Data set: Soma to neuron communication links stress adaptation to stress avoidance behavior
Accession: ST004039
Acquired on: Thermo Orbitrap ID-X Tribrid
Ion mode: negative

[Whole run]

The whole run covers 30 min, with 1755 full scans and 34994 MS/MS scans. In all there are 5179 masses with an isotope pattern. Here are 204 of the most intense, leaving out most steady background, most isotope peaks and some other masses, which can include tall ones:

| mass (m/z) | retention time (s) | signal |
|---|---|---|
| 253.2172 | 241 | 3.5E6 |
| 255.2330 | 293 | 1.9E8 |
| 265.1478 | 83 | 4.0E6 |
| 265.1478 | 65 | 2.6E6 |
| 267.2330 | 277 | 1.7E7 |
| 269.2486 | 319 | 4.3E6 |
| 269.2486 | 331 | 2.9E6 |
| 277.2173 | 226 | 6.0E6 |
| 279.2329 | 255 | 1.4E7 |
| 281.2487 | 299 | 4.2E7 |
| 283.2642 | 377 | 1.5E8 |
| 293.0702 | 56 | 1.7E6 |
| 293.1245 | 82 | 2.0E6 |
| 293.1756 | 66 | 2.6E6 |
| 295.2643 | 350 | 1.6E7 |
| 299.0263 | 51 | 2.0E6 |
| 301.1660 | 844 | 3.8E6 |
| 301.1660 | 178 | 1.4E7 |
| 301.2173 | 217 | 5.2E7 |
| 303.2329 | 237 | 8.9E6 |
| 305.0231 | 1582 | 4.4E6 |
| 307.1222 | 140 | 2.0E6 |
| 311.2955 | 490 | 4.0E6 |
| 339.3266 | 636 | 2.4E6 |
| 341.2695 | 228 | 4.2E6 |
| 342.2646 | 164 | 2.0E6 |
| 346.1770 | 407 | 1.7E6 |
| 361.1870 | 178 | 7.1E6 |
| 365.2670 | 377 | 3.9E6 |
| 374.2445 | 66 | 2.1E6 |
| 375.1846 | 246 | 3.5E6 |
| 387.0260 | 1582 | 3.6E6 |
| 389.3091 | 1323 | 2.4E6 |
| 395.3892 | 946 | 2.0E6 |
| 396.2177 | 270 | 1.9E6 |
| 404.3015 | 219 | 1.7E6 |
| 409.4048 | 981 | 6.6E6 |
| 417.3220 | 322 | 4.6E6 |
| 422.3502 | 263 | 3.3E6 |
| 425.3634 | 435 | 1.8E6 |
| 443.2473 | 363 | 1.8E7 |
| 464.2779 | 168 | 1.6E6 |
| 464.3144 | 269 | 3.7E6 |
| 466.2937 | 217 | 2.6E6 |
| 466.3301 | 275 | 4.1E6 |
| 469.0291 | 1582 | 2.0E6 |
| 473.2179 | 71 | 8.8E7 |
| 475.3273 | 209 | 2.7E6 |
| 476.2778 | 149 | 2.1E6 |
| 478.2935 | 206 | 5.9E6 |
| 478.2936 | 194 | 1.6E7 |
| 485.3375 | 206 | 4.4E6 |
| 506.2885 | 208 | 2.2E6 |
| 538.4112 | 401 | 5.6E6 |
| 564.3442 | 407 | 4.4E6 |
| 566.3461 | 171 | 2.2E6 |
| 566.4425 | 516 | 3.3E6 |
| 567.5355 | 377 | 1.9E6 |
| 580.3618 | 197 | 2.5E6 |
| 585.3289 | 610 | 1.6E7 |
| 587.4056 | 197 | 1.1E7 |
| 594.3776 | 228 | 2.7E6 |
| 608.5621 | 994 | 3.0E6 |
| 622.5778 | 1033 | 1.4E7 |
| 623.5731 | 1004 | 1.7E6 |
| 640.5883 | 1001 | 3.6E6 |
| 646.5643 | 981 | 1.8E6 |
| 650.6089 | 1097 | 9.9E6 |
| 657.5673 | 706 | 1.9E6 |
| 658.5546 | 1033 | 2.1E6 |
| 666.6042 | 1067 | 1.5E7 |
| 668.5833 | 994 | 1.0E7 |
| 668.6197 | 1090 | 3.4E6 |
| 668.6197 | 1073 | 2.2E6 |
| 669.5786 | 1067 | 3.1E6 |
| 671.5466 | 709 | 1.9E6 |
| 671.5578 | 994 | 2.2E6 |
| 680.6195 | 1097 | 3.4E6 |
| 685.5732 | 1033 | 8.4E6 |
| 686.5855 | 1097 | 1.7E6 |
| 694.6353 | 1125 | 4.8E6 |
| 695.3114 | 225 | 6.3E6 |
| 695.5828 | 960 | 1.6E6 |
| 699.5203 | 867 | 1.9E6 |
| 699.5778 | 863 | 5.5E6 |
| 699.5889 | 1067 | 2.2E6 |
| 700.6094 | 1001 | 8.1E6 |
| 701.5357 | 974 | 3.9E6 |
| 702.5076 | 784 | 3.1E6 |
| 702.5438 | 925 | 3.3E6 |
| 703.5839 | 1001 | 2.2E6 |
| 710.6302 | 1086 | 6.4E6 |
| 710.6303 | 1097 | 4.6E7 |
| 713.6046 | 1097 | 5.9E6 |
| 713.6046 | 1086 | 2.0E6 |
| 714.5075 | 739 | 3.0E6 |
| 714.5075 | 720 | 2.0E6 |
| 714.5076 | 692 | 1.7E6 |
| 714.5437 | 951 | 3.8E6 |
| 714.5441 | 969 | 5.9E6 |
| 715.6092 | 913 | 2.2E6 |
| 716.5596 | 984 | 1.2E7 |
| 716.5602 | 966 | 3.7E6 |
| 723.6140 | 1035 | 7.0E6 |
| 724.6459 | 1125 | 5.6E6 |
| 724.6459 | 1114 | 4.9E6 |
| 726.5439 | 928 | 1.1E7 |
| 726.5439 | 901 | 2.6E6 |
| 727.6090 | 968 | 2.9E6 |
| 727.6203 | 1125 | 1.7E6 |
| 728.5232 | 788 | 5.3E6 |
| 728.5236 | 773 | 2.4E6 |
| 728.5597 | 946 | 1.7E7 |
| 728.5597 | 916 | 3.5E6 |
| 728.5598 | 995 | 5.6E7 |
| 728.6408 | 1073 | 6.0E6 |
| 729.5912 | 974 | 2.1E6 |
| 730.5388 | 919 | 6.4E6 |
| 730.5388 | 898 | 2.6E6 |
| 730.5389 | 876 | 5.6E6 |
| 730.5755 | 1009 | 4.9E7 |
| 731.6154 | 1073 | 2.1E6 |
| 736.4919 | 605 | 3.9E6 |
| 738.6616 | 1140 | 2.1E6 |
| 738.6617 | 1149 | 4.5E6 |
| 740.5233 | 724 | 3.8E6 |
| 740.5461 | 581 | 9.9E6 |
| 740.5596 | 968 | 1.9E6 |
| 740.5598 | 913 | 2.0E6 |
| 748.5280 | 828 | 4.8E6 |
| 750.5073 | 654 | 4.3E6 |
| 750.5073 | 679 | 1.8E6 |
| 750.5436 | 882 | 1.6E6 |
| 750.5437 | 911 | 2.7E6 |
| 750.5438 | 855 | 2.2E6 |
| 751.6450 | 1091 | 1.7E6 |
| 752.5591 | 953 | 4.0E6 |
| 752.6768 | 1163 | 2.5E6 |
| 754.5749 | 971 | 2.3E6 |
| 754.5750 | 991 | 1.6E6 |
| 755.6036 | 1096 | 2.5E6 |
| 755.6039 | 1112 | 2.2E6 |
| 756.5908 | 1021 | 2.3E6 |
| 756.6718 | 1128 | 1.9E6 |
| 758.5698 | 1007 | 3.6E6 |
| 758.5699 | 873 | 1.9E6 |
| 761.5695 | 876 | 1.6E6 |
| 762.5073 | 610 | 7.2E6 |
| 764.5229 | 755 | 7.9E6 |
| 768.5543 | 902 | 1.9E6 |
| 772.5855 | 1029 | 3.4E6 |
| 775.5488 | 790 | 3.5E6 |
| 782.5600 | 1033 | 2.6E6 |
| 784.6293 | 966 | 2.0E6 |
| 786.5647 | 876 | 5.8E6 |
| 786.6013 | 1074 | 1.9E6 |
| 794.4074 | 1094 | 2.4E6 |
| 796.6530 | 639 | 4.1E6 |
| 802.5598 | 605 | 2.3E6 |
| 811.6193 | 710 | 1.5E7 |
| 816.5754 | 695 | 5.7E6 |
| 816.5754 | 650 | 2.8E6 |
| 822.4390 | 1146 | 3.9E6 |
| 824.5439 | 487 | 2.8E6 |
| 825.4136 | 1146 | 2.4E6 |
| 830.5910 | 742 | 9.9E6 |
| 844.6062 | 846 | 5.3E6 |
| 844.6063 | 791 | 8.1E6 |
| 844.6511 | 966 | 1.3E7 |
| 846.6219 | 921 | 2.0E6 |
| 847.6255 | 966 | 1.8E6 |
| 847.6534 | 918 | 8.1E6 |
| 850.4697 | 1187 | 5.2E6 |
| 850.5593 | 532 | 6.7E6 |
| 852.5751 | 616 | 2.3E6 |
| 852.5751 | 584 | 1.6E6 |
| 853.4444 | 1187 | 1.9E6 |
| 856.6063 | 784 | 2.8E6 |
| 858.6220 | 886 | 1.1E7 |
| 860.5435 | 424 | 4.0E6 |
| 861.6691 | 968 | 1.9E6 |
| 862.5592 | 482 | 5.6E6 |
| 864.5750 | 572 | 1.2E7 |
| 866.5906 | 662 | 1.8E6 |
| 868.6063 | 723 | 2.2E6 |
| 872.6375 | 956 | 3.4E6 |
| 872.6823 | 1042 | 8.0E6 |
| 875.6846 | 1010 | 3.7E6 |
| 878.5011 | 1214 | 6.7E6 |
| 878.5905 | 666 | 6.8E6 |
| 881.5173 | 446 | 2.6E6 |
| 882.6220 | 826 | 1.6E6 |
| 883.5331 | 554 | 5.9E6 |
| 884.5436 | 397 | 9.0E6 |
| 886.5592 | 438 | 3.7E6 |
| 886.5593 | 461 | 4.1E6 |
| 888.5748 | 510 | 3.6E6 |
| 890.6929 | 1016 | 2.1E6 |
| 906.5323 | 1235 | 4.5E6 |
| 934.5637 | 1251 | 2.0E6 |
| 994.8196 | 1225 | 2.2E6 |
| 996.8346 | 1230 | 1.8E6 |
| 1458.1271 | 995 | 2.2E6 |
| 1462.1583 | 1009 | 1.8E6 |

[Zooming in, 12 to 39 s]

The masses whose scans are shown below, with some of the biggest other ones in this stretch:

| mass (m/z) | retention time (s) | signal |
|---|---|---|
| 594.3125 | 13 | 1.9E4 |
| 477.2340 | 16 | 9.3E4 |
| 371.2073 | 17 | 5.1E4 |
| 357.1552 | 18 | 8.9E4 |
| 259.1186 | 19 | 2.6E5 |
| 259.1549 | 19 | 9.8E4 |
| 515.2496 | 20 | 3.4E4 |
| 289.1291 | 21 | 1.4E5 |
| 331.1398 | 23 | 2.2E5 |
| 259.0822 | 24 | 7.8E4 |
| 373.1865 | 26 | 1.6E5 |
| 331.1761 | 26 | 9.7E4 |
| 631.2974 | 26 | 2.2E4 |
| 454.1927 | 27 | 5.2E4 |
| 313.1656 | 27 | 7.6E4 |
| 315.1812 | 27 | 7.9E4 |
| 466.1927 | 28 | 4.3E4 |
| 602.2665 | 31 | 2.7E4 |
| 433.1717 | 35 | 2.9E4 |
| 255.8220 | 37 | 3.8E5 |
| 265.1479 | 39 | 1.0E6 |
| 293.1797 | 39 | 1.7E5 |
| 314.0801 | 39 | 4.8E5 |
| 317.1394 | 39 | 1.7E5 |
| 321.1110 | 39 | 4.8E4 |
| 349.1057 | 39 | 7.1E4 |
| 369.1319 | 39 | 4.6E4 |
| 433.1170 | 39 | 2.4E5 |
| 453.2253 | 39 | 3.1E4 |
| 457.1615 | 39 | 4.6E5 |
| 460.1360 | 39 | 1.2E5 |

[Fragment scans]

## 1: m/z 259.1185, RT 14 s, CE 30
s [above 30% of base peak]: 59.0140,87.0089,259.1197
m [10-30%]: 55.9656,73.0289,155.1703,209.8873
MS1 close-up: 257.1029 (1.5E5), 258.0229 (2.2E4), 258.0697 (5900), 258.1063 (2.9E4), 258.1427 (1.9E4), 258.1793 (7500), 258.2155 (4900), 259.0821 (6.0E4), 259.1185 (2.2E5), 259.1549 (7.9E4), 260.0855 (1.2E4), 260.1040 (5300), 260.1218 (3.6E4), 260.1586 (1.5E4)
The ion is C12H19O6-. (p = 0.99).
Fragment ions:
59.0140: C2H3O2-
73.0289: C3H5O2-
87.0089: C3H3O3-
259.1197: precursor

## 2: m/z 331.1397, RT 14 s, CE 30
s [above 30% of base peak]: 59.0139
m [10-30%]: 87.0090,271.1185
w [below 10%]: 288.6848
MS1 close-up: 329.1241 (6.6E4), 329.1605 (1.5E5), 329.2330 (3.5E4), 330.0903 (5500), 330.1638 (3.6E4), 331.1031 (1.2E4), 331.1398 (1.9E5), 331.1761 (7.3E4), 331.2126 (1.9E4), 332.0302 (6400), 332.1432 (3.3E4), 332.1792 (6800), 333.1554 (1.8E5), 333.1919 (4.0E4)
The ion is C15H23O8-. (p = 0.99).
Fragment ions:
59.0139: C2H3O2-
87.0090: C3H3O3-
271.1185: C13H19O6- loss of C2H4O2

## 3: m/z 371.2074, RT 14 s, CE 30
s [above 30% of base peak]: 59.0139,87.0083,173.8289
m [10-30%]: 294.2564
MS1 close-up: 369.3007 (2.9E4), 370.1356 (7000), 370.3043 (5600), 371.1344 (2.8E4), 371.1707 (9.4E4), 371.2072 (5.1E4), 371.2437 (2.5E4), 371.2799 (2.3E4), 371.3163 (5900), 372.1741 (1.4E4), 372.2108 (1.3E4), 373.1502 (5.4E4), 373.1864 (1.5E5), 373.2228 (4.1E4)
The ion is C19H31O7-. (p = 0.93).
Fragment ions:
59.0139: C2H3O2-
87.0083: C3H3O3-

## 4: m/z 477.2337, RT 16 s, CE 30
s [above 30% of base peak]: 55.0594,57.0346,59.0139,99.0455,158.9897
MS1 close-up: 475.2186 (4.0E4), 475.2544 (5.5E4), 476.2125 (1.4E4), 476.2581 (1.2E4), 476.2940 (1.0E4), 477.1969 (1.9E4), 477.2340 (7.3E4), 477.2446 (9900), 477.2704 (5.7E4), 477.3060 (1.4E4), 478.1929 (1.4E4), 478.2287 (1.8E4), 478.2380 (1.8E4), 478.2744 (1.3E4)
The ion is C22H37O11-. (p = 0.93).
Fragment ions:
57.0346: C3H5O-
59.0139: C2H3O2-
99.0455: C5H7O2-

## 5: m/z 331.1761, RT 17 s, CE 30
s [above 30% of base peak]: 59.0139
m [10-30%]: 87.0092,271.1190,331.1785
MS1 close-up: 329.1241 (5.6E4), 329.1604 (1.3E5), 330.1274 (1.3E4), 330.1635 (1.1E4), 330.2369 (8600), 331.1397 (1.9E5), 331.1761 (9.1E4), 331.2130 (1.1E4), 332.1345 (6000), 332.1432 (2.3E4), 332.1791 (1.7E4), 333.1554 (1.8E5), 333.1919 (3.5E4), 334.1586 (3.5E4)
The ion is C16H27O7-. (p = 0.98).
Fragment ions:
59.0139: C2H3O2-
87.0092: C3H3O3-
271.1190: C13H19O6- loss of C3H8O
331.1785: precursor

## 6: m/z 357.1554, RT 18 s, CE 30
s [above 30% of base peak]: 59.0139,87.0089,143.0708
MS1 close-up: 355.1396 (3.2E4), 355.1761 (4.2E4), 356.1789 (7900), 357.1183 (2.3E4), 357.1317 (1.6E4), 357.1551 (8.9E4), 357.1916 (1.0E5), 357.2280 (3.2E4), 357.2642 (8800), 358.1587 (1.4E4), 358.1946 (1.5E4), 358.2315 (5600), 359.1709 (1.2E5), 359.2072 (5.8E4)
The ion is C17H25O8-. (p = 0.96).
Fragment ions:
59.0139: C2H3O2-
87.0089: C3H3O3-
143.0708: C7H11O3-

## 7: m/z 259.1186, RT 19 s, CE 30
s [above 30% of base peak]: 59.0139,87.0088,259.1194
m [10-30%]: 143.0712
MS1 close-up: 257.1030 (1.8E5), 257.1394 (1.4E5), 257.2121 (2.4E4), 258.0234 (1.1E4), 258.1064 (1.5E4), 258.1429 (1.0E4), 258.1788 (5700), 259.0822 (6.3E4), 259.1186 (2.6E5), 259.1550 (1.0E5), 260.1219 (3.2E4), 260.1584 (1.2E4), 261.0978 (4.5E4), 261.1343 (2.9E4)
The ion is C12H19O6-. (p = 0.99).
Fragment ions:
59.0139: C2H3O2-
87.0088: C3H3O3-
143.0712: C7H11O3-
259.1194: precursor

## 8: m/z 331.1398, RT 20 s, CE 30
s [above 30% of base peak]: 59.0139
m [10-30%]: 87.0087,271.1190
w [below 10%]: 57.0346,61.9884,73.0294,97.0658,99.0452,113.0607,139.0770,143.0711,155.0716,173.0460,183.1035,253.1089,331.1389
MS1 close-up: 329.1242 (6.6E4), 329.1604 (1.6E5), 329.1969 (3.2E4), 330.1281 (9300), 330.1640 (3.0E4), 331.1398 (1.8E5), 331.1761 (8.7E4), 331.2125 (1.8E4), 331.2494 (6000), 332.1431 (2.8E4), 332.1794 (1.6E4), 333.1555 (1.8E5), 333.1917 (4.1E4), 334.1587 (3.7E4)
The ion is C15H23O8-. (p = 1.00).
Fragment ions:
57.0346: C3H5O-
59.0139: C2H3O2-
87.0087: C3H3O3-
99.0452: C5H7O2-
113.0607: C6H9O2-
271.1190: C13H19O6- loss of C2H4O2
331.1389: precursor

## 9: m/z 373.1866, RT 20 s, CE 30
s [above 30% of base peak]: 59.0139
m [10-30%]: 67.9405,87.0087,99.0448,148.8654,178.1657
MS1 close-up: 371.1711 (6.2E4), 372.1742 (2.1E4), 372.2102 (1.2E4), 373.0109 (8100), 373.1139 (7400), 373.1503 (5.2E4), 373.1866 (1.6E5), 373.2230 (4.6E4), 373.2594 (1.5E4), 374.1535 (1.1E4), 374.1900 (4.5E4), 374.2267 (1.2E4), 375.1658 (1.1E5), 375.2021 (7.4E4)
The ion is C18H29O8-. (p = 0.98).
Fragment ions:
59.0139: C2H3O2-
87.0087: C3H3O3-
99.0448: C5H7O2-

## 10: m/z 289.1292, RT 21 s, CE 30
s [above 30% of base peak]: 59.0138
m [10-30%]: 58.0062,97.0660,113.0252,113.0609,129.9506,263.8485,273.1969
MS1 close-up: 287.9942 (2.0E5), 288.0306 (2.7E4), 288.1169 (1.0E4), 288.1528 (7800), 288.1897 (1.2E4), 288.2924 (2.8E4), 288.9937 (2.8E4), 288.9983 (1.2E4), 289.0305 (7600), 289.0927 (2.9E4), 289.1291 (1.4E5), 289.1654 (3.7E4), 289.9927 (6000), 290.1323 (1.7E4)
The ion is C13H21O7-. (p = 0.99).
Fragment ions:
59.0138: C2H3O2-
97.0660: C6H9O-
113.0252: C5H5O3-
113.0609: C6H9O2-

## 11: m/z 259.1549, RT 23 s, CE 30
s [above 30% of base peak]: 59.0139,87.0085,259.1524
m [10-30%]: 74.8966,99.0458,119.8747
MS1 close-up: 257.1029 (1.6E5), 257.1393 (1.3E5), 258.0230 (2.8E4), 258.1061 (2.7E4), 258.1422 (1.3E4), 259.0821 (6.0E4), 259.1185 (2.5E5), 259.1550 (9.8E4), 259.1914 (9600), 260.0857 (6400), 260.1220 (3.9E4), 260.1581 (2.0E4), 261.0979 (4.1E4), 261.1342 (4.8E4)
The ion is C13H23O5-. (p = 0.98).
Fragment ions:
59.0139: C2H3O2-
87.0085: C3H3O3-
99.0458: C5H7O2-
259.1524: precursor

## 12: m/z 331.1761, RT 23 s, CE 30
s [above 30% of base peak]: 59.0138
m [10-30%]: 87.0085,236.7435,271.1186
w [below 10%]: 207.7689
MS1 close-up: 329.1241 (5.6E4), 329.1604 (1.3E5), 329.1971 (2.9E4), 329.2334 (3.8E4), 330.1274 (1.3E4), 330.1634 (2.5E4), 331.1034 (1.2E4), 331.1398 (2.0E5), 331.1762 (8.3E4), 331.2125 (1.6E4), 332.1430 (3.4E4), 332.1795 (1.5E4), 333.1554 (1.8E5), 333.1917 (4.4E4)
The ion is C16H27O7-. (p = 0.98).
Fragment ions:
59.0138: C2H3O2-
87.0085: C3H3O3-
271.1186: C13H19O6- loss of C3H8O

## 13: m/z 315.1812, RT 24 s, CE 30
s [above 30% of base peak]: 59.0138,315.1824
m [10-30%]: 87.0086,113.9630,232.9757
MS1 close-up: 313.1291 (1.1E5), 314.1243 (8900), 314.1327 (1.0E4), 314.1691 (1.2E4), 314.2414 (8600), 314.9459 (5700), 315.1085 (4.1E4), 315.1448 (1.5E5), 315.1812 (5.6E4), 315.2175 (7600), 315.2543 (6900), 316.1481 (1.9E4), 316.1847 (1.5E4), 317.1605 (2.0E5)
The ion is C16H27O6-. (p = 0.92).
Fragment ions:
59.0138: C2H3O2-
87.0086: C3H3O3-
315.1824: precursor

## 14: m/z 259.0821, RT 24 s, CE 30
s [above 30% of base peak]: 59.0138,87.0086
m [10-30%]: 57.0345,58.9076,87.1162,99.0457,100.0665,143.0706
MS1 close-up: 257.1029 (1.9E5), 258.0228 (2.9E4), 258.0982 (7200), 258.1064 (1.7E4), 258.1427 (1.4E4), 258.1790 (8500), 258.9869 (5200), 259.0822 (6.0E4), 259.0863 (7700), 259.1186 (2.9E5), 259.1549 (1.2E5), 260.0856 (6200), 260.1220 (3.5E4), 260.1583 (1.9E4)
The ion is C11H15O7-. (p = 0.99).
Fragment ions:
57.0345: C3H5O-
59.0138: C2H3O2-
87.0086: C3H3O3-
99.0457: C5H7O2-
143.0706: C7H11O3-

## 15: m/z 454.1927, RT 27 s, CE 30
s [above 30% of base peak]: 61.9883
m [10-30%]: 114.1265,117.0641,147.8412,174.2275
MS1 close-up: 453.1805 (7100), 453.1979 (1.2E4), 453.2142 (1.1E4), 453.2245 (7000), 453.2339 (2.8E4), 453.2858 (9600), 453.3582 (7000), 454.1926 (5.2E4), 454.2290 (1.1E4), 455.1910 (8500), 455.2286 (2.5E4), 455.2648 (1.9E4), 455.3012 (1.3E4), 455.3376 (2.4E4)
Candidate ion formulas, none certain: C18H32NO12- 0.28.

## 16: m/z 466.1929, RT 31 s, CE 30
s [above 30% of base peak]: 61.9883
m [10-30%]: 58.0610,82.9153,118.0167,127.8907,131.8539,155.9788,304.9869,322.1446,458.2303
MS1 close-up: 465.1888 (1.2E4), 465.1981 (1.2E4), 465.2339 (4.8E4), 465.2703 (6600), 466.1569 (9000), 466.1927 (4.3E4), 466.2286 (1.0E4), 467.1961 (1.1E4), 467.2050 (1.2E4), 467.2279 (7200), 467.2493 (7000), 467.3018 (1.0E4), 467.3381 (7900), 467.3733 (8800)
Candidate ion formulas, none certain: C19H32NO12- 0.31.

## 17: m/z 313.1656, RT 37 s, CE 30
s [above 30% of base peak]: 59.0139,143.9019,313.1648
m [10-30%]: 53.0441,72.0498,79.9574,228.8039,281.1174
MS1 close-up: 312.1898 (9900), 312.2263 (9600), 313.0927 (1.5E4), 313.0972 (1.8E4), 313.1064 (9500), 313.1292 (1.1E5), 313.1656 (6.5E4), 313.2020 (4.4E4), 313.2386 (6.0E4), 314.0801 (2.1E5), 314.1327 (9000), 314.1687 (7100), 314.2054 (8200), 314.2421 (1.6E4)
Ion formula probably C16H25O6-. This scan alone may not settle the call. The spectrum may be mixed.

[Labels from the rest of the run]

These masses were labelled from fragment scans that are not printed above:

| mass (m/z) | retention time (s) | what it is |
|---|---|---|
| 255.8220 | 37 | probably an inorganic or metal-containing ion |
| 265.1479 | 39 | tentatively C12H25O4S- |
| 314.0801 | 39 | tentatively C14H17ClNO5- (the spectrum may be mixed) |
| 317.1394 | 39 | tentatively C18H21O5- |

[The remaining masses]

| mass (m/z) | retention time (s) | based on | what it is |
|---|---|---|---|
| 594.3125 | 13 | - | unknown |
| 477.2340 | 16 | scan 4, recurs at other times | C22H37O11- (perhaps background, or a peak's tail) |
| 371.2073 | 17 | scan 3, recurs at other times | C19H31O7- (perhaps background, or a peak's tail) |
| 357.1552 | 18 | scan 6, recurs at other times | C17H25O8- (perhaps background, or a peak's tail) |
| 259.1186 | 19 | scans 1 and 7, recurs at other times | C12H19O6- (perhaps background, or a peak's tail) |
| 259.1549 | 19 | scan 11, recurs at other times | C13H23O5- (perhaps background, or a peak's tail) |
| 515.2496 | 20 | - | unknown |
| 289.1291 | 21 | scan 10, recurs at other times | C13H21O7- (perhaps background, or a peak's tail) |
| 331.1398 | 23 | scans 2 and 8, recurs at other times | C15H23O8- (perhaps background, or a peak's tail) |
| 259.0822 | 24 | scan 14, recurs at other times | C11H15O7- (perhaps background, or a peak's tail) |
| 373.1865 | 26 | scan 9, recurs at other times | C18H29O8- (perhaps background, or a peak's tail) |
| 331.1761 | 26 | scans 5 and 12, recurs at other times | C16H27O7- (perhaps background, or a peak's tail) |
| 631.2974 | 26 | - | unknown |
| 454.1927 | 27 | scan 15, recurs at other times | unknown (perhaps background, or a peak's tail) |
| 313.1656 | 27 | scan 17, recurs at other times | tentatively C16H25O6- (the spectrum may be mixed) (perhaps background, or a peak's tail) |
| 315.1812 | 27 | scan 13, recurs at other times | C16H27O6- (perhaps background, or a peak's tail) |
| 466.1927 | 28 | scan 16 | unknown |
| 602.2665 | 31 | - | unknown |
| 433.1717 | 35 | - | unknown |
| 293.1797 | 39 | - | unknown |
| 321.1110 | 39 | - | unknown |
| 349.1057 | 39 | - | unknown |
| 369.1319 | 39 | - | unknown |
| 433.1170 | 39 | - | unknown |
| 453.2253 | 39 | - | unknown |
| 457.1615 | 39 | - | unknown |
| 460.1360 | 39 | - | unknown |